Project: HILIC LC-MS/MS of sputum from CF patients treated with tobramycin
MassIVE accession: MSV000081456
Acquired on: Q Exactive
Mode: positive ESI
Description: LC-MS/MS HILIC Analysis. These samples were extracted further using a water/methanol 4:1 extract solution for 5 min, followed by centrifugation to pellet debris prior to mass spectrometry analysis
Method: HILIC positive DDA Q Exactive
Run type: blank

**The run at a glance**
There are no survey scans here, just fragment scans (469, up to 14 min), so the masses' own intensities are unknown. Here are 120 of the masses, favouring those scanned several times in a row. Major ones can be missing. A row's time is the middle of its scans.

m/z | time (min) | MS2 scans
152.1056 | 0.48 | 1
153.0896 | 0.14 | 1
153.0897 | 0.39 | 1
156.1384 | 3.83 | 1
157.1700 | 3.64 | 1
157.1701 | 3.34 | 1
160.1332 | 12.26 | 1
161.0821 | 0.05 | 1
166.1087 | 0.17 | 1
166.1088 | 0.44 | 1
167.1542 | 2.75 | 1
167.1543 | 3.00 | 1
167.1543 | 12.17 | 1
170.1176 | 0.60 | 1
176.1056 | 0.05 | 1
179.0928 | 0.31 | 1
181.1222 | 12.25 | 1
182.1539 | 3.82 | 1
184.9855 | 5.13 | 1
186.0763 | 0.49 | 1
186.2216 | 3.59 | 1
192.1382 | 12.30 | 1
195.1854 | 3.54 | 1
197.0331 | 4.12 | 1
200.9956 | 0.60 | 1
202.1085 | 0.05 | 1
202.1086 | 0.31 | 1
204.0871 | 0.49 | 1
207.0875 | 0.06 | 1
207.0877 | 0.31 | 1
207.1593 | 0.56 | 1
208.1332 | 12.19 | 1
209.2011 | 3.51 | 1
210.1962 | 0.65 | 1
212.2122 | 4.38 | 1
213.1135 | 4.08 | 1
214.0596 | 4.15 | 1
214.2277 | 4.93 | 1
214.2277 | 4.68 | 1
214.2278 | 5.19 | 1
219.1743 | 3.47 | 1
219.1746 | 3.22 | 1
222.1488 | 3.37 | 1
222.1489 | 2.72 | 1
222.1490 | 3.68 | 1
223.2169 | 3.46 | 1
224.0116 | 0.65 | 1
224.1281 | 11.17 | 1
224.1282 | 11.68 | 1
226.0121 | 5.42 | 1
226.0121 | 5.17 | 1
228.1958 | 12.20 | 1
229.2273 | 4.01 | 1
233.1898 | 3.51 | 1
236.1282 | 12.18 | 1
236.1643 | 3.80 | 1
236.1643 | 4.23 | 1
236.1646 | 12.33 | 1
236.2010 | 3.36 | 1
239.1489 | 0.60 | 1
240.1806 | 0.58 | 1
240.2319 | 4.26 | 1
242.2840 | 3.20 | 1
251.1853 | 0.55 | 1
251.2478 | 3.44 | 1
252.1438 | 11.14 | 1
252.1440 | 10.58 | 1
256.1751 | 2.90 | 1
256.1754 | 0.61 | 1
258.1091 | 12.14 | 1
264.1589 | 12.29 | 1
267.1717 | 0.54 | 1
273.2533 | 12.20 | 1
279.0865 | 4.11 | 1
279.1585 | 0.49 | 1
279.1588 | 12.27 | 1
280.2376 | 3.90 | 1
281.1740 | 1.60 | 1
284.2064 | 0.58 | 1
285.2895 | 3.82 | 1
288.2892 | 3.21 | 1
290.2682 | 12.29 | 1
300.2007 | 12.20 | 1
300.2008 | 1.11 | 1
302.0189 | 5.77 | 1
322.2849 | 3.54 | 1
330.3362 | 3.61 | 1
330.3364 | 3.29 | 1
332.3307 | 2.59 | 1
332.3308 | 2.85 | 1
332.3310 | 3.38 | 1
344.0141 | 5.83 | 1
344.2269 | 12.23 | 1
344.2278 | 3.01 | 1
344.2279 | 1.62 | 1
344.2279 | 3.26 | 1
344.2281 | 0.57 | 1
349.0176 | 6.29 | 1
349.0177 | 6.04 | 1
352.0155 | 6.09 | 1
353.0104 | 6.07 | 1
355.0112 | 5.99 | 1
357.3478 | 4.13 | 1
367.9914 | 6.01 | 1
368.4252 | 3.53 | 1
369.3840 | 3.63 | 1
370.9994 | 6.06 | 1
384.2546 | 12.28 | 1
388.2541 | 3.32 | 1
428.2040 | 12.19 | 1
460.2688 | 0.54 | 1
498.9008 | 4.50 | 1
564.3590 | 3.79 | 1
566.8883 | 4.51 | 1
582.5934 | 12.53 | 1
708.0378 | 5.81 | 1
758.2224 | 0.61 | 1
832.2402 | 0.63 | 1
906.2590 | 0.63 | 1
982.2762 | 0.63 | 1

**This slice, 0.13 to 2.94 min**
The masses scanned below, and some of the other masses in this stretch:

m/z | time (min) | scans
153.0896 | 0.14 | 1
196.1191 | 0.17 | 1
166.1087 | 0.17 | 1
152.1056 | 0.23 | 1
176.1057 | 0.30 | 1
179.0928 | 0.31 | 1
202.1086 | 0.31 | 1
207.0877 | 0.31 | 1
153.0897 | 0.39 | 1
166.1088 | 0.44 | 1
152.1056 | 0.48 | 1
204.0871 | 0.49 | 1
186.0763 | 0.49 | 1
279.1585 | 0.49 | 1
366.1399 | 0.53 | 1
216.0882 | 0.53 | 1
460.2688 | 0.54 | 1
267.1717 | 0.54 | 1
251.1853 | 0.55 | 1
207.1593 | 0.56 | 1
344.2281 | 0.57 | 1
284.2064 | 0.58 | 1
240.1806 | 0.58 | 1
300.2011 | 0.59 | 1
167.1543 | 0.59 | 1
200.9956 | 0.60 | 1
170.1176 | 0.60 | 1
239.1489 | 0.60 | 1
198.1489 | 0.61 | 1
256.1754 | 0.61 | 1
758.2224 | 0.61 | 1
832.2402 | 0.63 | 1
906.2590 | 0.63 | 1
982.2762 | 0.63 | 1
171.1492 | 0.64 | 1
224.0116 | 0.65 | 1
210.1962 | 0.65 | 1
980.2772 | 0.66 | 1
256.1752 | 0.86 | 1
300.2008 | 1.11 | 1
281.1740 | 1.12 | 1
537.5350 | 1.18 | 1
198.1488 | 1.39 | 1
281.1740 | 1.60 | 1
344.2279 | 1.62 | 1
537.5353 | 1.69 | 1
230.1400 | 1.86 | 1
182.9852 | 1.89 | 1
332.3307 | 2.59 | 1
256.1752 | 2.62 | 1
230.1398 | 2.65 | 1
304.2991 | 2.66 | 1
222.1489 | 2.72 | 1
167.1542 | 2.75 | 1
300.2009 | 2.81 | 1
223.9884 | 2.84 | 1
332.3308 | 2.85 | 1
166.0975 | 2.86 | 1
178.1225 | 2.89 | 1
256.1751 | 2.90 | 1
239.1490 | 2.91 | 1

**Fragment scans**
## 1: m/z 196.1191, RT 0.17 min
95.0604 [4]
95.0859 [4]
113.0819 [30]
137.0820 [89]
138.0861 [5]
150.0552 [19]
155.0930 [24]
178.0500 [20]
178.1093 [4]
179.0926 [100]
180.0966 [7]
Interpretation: Ion C8H14N5O+, likely [M+H]+ of C8H13N5O; structure open.
Peaks:
113.0819 C4H9N4+ (loss of C4H5NO)
137.0820 C6H9N4+ (loss of C2H5NO)
155.0930 C6H11N4O+ (loss of C2H3N)
179.0926 C8H11N4O+ (loss of NH3)

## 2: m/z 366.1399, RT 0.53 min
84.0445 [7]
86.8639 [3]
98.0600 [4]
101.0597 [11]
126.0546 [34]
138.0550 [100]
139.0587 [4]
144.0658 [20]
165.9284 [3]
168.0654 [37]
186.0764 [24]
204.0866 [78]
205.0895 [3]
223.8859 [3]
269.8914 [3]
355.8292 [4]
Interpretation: Ion C14H24NO10+, likely [M+H-H2O]+ of C14H25NO11; structure open. Class: Organooxygen compounds.
Candidates for C14H25NO11 [M+H-H2O]+, with the chance of each:
Glycan Lacto-N-biose, CC(=O)NC1C(O)OC(CO)C(O)C1OC1OC(CO)C(O)C(O)C1O 6%
Gal.beta.1-4GlcNAc, CC(=O)NC1C(O)OC(CO)C(OC2OC(CO)C(O)C(O)C2O)C1O 4%
none of these 90%
Peaks:
84.0445 C4H6NO+
101.0597 C5H9O2+
126.0546 C6H8NO2+
138.0550 C7H8NO2+
144.0658 C6H10NO3+
168.0654 C8H10NO3+
186.0764 C8H12NO4+
204.0866 C8H14NO5+

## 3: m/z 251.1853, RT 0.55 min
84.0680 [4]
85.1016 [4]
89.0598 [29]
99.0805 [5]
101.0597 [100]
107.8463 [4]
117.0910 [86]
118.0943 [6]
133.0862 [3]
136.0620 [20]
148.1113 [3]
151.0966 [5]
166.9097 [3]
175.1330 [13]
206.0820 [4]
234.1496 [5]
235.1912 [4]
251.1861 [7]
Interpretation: Ion C12H27O5+, likely [M+H]+ of C12H26O5; structure open. Class: Organooxygen compounds.
Candidates for C12H26O5 [M+H]+, with the chance of each:
1-(2-methoxyethoxy)-3-[3-(2-methoxyethoxy)propoxy]propane, COCCOCCCOCCCOCCOC 7%
Tetrapropylene glycol, CC(O)COC(C)COC(C)COC(C)CO 4%
none of these 89%
Peaks:
89.0598 C4H9O2+
99.0805 C6H11O+
101.0597 C5H9O2+
117.0910 C6H13O2+
151.0966 C6H15O4+
175.1330 C9H19O3+ (loss of C3H8O2)
251.1861 precursor

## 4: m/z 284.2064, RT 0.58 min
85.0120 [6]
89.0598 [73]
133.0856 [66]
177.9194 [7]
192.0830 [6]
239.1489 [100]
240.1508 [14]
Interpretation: Ion C12H30NO6+, likely [M+NH4]+ of C12H26O6; structure open. Class: Organooxygen compounds.
Candidates for C12H26O6 [M+NH4]+, with the chance of each:
3,6,9,12,15-Pentaoxaheptadecan-1-ol, CCOCCOCCOCCOCCOCCO 44%
none of these 56%
Peaks:
89.0598 C4H9O2+
133.0856 C6H13O3+
239.1489 C10H23O6+ (loss of C2H7N)

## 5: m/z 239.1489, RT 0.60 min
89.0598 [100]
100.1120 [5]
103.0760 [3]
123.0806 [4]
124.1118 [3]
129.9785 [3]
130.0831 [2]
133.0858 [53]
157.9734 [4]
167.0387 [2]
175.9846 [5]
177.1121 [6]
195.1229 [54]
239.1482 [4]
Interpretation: Ion formula C10H23O6+; adduct and structure open. Class: Organooxygen compounds. Possibly formed in the source.
Peaks:
89.0598 C4H9O2+
133.0858 C6H13O3+
177.1121 C8H17O4+ (loss of C2H6O2)
195.1229 C8H19O5+ (loss of C2H4O)
239.1482 precursor

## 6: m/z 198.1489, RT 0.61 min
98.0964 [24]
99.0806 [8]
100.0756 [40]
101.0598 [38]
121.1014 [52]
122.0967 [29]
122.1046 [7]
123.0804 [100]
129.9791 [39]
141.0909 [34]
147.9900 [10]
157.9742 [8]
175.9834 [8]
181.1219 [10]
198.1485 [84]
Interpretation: Ion formula C11H20NO2+; adduct and structure open.
Peaks:
98.0964 C6H12N+
99.0806 C6H11O+ (loss of C5H9NO)
100.0756 C5H10NO+ (loss of C6H10O)
101.0598 C5H9O2+ (loss of C6H11N)
121.1014 C9H13+ (loss of C2H7NO2)
122.0967 C8H12N+ (loss of C3H8O2)
123.0804 C8H11O+ (loss of C3H9NO)
141.0909 C8H13O2+ (loss of C3H7N)
181.1219 C11H17O2+ (loss of NH3)
198.1485 precursor

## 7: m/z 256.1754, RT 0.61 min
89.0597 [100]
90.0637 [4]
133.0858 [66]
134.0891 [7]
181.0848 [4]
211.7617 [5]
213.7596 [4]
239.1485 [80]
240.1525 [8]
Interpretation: [M+NH4]+ of C10H22O6; best candidate, uncertain: pentaethylene glycol, OCCOCCOCCOCCOCCO. Class: Organooxygen compounds.
Candidates for C10H22O6 [M+NH4]+, with the chance of each:
pentaethylene glycol, OCCOCCOCCOCCOCCO 52%
none of these 48%
Peaks:
89.0597 C4H9O2+
133.0858 C6H13O3+
239.1485 C10H23O6+ (loss of NH3)

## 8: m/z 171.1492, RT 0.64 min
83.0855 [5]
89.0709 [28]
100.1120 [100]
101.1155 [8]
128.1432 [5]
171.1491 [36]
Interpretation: Ion C9H19N2O+, likely [M+H]+ of C9H18N2O; structure open.
Candidates for C9H18N2O [M+H]+, with the chance of each:
1-Cyclohexyl-3-ethylurea, CCNC(=O)NC1CCCCC1 16%
2-amino-N-cyclohexylpropanamide, CC(N)C(=O)NC1CCCCC1 7%
none of these 77%
Peaks:
83.0855 C6H11+ (loss of C3H8N2O)
89.0709 C3H9N2O+ (loss of C6H10)
100.1120 C6H14N+ (loss of C3H5NO)
128.1432 C8H18N+ (loss of HNCO)
171.1491 precursor

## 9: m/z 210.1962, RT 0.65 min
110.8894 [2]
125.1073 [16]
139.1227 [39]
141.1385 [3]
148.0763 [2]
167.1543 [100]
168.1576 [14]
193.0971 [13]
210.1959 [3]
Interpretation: Ion formula C12H24N3+; adduct and structure open.
Peaks:
125.1073 C7H13N2+ (loss of C5H11N)
139.1227 C8H15N2+ (loss of C4H9N)
167.1543 C10H19N2+ (loss of C2H5N)
210.1959 precursor

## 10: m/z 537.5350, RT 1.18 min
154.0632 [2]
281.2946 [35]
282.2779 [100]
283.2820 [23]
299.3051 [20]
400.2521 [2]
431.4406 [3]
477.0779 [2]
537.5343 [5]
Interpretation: Ion C34H69N2O2+, likely [M+H]+ of C34H68N2O2; structure open. Class: Fatty Acyls.
Candidates for C34H68N2O2 [M+H]+, with the chance of each:
N-[2-(hexadecanoylamino)ethyl]hexadecanamide, CCCCCCCCCCCCCCCC(=O)NCCNC(=O)CCCCCCCCCCCCCCC 61%
none of these 39%
Peaks:
281.2946 C18H37N2+
282.2779 C18H36NO+
299.3051 C18H39N2O+
537.5343 precursor

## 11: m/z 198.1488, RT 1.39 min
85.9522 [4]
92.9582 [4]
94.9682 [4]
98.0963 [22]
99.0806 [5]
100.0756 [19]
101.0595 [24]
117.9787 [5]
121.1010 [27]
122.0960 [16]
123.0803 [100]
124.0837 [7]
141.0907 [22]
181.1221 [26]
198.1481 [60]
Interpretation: Ion formula C11H20NO2+; adduct and structure open.
Peaks:
98.0963 C6H12N+
99.0806 C6H11O+ (loss of C5H9NO)
100.0756 C5H10NO+ (loss of C6H10O)
101.0595 C5H9O2+ (loss of C6H11N)
121.1010 C9H13+ (loss of C2H7NO2)
122.0960 C8H12N+ (loss of C3H8O2)
123.0803 C8H11O+ (loss of C3H9NO)
141.0907 C8H13O2+ (loss of C3H7N)
181.1221 C11H17O2+ (loss of NH3)
198.1481 precursor

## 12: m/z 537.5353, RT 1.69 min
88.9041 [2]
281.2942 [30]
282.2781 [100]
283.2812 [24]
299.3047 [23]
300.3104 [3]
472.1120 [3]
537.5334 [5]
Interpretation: Ion C34H69N2O2+, likely [M+H]+ of C34H68N2O2; structure open. Class: Fatty Acyls.
Candidates for C34H68N2O2 [M+H]+, with the chance of each:
N-[2-(hexadecanoylamino)ethyl]hexadecanamide, CCCCCCCCCCCCCCCC(=O)NCCNC(=O)CCCCCCCCCCCCCCC 61%
none of these 39%
Peaks:
281.2942 C18H37N2+
282.2781 C18H36NO+
299.3047 C18H39N2O+
537.5334 precursor

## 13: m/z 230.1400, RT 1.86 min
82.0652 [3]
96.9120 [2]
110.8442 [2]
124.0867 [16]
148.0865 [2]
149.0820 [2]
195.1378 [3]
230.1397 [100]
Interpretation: Ion formula C12H16N5+; adduct and structure open. Class: Diazines.
Peaks:
82.0652 C5H8N+
124.0867 C6H10N3+
148.0865 C8H10N3+ (loss of C4H6N2)
149.0820 C7H9N4+ (loss of C5H7N)
230.1397 precursor

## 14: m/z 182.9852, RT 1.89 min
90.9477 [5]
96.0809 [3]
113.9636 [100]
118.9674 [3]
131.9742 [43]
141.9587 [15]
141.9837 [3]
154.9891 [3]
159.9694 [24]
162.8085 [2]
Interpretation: Reads as inorganic or metal-containing ion.

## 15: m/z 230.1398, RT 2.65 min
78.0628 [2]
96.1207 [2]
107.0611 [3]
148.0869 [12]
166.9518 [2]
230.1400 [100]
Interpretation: Tentative composition C12H16N5+.
Peaks:
107.0611 C6H7N2+
148.0869 C8H10N3+ (loss of C4H6N2)
230.1400 precursor

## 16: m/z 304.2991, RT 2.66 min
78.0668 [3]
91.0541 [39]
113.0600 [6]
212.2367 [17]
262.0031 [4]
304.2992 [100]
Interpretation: Tentatively Benzododecinium, CCCCCCCCCCCC[N+](C)(C)Cc1ccccc1 or a related isomer (C21H38N, [M]+). Class: Benzene and substituted derivatives.
Peaks:
91.0541 C7H7+
212.2367 C14H30N+ (loss of C7H8)
304.2992 precursor

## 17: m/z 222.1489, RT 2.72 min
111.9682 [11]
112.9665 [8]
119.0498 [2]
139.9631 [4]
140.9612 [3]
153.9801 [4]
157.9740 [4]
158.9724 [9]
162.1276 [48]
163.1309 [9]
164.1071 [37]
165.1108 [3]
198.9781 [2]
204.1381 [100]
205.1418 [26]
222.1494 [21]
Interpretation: Ion formula C13H20NO2+; adduct and structure open.
Peaks:
162.1276 C11H16N+ (loss of C2H4O2)
164.1071 C10H14NO+ (loss of C3H6O)
204.1381 C13H18NO+ (loss of H2O)
222.1494 precursor

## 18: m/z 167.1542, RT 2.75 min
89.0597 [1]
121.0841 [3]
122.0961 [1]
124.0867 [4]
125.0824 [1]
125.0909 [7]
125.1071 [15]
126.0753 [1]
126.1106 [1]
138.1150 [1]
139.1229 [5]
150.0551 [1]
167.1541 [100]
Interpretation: Ion formula C10H19N2+; adduct and structure open.
Peaks:
122.0961 C8H12N+ (loss of C2H7N)
125.1071 C7H13N2+ (loss of C3H6)
139.1229 C8H15N2+ (loss of C2H4)
167.1541 precursor

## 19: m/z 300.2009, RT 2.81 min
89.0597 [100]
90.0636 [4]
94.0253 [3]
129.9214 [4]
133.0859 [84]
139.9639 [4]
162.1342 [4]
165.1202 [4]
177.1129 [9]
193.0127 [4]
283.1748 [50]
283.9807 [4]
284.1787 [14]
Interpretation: Likely Hexaethylene glycol, OCCOCCOCCOCCOCCOCCO (C12H26O7, [M+NH4]+). Class: Organooxygen compounds.
Candidates for C12H26O7 [M+NH4]+, with the chance of each:
Hexaethylene glycol, OCCOCCOCCOCCOCCOCCO 71%
none of these 29%
Peaks:
89.0597 C4H9O2+
133.0859 C6H13O3+
283.1748 C12H27O7+ (loss of NH3)

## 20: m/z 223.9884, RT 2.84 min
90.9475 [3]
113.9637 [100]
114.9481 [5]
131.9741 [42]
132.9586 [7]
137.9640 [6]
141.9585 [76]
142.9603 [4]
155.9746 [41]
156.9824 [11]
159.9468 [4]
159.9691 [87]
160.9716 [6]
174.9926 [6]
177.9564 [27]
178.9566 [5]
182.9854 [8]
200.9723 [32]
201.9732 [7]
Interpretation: Reads as inorganic or metal-containing ion.

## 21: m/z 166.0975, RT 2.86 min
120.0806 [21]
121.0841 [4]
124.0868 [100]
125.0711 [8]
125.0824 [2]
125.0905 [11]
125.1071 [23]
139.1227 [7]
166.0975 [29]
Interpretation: Ion C8H12N3O+, likely [M+H]+ of C8H11N3O; structure open.
Candidates for C8H11N3O [M+H]+, with the chance of each:
N-(2,5-dimethylpyrimidin-4-yl)acetamide, CC(=O)Nc1nc(C)ncc1C (in silico) 8%
N-(4,6-dimethylpyrimidin-2-yl)acetamide, CC(=O)Nc1nc(C)cc(C)n1 3%
none of these 89%
Peaks:
124.0868 C6H10N3+ (loss of C2H2O)
125.0711 C6H9N2O+ (loss of C2H3N)
166.0975 precursor

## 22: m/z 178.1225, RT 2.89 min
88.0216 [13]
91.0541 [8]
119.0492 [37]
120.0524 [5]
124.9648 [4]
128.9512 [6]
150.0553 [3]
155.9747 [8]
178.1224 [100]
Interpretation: Ion formula C11H16NO+; adduct and structure open.
Candidates for C11H16NO [M]+, with the chance of each:
[(E)-2-(4-hydroxyphenyl)ethenyl]-trimethylazanium, C[N+](C)(C)C=Cc1ccc(O)cc1 10%
trimethyl(phenacyl)azanium, C[N+](C)(C)CC(=O)c1ccccc1 4%
none of these 86%
Peaks:
91.0541 C7H7+ (loss of C4H9NO)
119.0492 C8H7O+ (loss of C3H9N)
178.1224 precursor

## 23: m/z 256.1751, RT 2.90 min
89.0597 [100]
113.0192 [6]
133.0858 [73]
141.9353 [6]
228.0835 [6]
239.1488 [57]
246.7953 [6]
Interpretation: Likely pentaethylene glycol, OCCOCCOCCOCCOCCO or a close isomer (C10H22O6, [M+NH4]+). Class: Organooxygen compounds.
Candidates for C10H22O6 [M+NH4]+, with the chance of each:
pentaethylene glycol, OCCOCCOCCOCCOCCO 45%
none of these 55%
Peaks:
89.0597 C4H9O2+
133.0858 C6H13O3+
239.1488 C10H23O6+ (loss of NH3)

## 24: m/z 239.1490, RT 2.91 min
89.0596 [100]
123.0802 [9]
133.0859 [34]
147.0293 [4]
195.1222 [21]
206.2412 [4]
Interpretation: Appears at about the same time as scan 23, and together they fit one molecule, C10H22O6, as [M+NH4]+ there and [M+H]+ here. That would make the ion C10H23O6+.
Peaks:
89.0596 C4H9O2+
123.0802 C8H11O+
133.0859 C6H13O3+
195.1222 C8H19O5+ (loss of C2H4O)

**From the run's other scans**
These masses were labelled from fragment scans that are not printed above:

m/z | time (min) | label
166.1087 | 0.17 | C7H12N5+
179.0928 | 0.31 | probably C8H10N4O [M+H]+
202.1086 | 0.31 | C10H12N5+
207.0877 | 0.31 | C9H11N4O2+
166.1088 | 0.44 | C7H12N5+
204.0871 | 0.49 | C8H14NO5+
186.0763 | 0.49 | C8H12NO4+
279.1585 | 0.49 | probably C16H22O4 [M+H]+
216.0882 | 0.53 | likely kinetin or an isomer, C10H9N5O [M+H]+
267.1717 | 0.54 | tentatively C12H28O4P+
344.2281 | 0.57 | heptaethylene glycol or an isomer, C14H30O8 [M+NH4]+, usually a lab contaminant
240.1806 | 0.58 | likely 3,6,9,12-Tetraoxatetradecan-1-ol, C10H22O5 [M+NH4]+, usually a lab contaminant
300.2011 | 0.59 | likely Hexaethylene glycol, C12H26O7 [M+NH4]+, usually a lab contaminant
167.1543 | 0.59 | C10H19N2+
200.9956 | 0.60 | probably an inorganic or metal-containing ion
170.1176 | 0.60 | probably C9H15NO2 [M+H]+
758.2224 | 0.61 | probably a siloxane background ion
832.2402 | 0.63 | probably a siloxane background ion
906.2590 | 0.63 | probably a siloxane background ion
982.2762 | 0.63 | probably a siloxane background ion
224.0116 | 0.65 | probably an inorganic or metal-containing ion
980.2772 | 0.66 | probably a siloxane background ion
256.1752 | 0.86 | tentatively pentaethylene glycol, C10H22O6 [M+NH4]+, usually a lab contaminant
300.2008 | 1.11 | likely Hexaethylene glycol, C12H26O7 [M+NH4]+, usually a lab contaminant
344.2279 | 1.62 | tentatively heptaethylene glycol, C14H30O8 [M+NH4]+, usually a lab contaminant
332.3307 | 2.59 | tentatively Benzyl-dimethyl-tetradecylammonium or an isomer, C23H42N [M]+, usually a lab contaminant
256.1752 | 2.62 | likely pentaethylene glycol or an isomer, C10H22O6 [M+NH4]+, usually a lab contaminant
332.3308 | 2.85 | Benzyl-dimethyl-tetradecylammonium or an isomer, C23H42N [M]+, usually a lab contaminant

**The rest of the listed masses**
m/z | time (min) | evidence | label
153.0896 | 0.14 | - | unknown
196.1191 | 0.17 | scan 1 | probably C8H13N5O [M+H]+
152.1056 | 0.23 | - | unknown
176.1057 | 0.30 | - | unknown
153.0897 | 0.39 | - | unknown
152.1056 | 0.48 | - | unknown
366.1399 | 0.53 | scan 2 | probably C14H25NO11 [M+H-H2O]+
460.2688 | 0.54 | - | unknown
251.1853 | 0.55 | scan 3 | probably C12H26O5 [M+H]+
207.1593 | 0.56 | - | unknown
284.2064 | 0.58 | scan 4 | probably C12H26O6 [M+NH4]+
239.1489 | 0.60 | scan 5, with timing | probably [M+H]+ of the molecule that gives 256.1754 (tentatively pentaethylene glycol), usually a lab contaminant
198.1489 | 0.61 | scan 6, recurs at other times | C11H20NO2+ (perhaps background, or a peak's tail)
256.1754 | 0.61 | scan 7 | tentatively pentaethylene glycol, C10H22O6 [M+NH4]+, usually a lab contaminant
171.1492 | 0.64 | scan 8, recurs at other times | probably C9H18N2O [M+H]+ (perhaps background, or a peak's tail)
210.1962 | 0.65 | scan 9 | C12H24N3+
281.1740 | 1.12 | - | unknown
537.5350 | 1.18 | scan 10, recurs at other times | probably C34H68N2O2 [M+H]+ (perhaps background, or a peak's tail)
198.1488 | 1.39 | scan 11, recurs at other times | C11H20NO2+ (perhaps background, or a peak's tail)
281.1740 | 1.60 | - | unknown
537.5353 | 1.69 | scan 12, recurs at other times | probably C34H68N2O2 [M+H]+ (perhaps background, or a peak's tail)
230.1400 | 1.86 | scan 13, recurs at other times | C12H16N5+ (perhaps background, or a peak's tail)
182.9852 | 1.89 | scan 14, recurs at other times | probably an inorganic or metal-containing ion (perhaps background, or a peak's tail)
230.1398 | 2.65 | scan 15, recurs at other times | tentatively C12H16N5+ (perhaps background, or a peak's tail)
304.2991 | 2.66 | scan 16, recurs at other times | tentatively Benzododecinium or an isomer, C21H38N [M]+, usually a lab contaminant (perhaps background, or a peak's tail)
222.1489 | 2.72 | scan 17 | C13H20NO2+
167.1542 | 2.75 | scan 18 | C10H19N2+
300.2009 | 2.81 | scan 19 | likely Hexaethylene glycol, C12H26O7 [M+NH4]+, usually a lab contaminant
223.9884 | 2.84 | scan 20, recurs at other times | probably an inorganic or metal-containing ion (perhaps background, or a peak's tail)
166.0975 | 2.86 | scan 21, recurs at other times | probably C8H11N3O [M+H]+ (perhaps background, or a peak's tail)
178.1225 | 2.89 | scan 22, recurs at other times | C11H16NO+ (perhaps background, or a peak's tail)
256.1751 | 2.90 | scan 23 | likely pentaethylene glycol or an isomer, C10H22O6 [M+NH4]+, usually a lab contaminant
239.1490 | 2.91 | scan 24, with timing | probably [M+H]+ of the molecule that gives 256.1751 (likely pentaethylene glycol or an isomer), usually a lab contaminant

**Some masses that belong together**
- At 0.61 min, 2 masses probably come from one molecule, tentatively pentaethylene glycol (C10H22O6), usually a lab contaminant: 256.1754 [M+NH4]+ and 239.1489 [M+H]+.
- At 2.90 min, 2 masses probably come from one molecule, likely pentaethylene glycol or an isomer (C10H22O6), usually a lab contaminant: 256.1751 [M+NH4]+ and 239.1490 [M+H]+.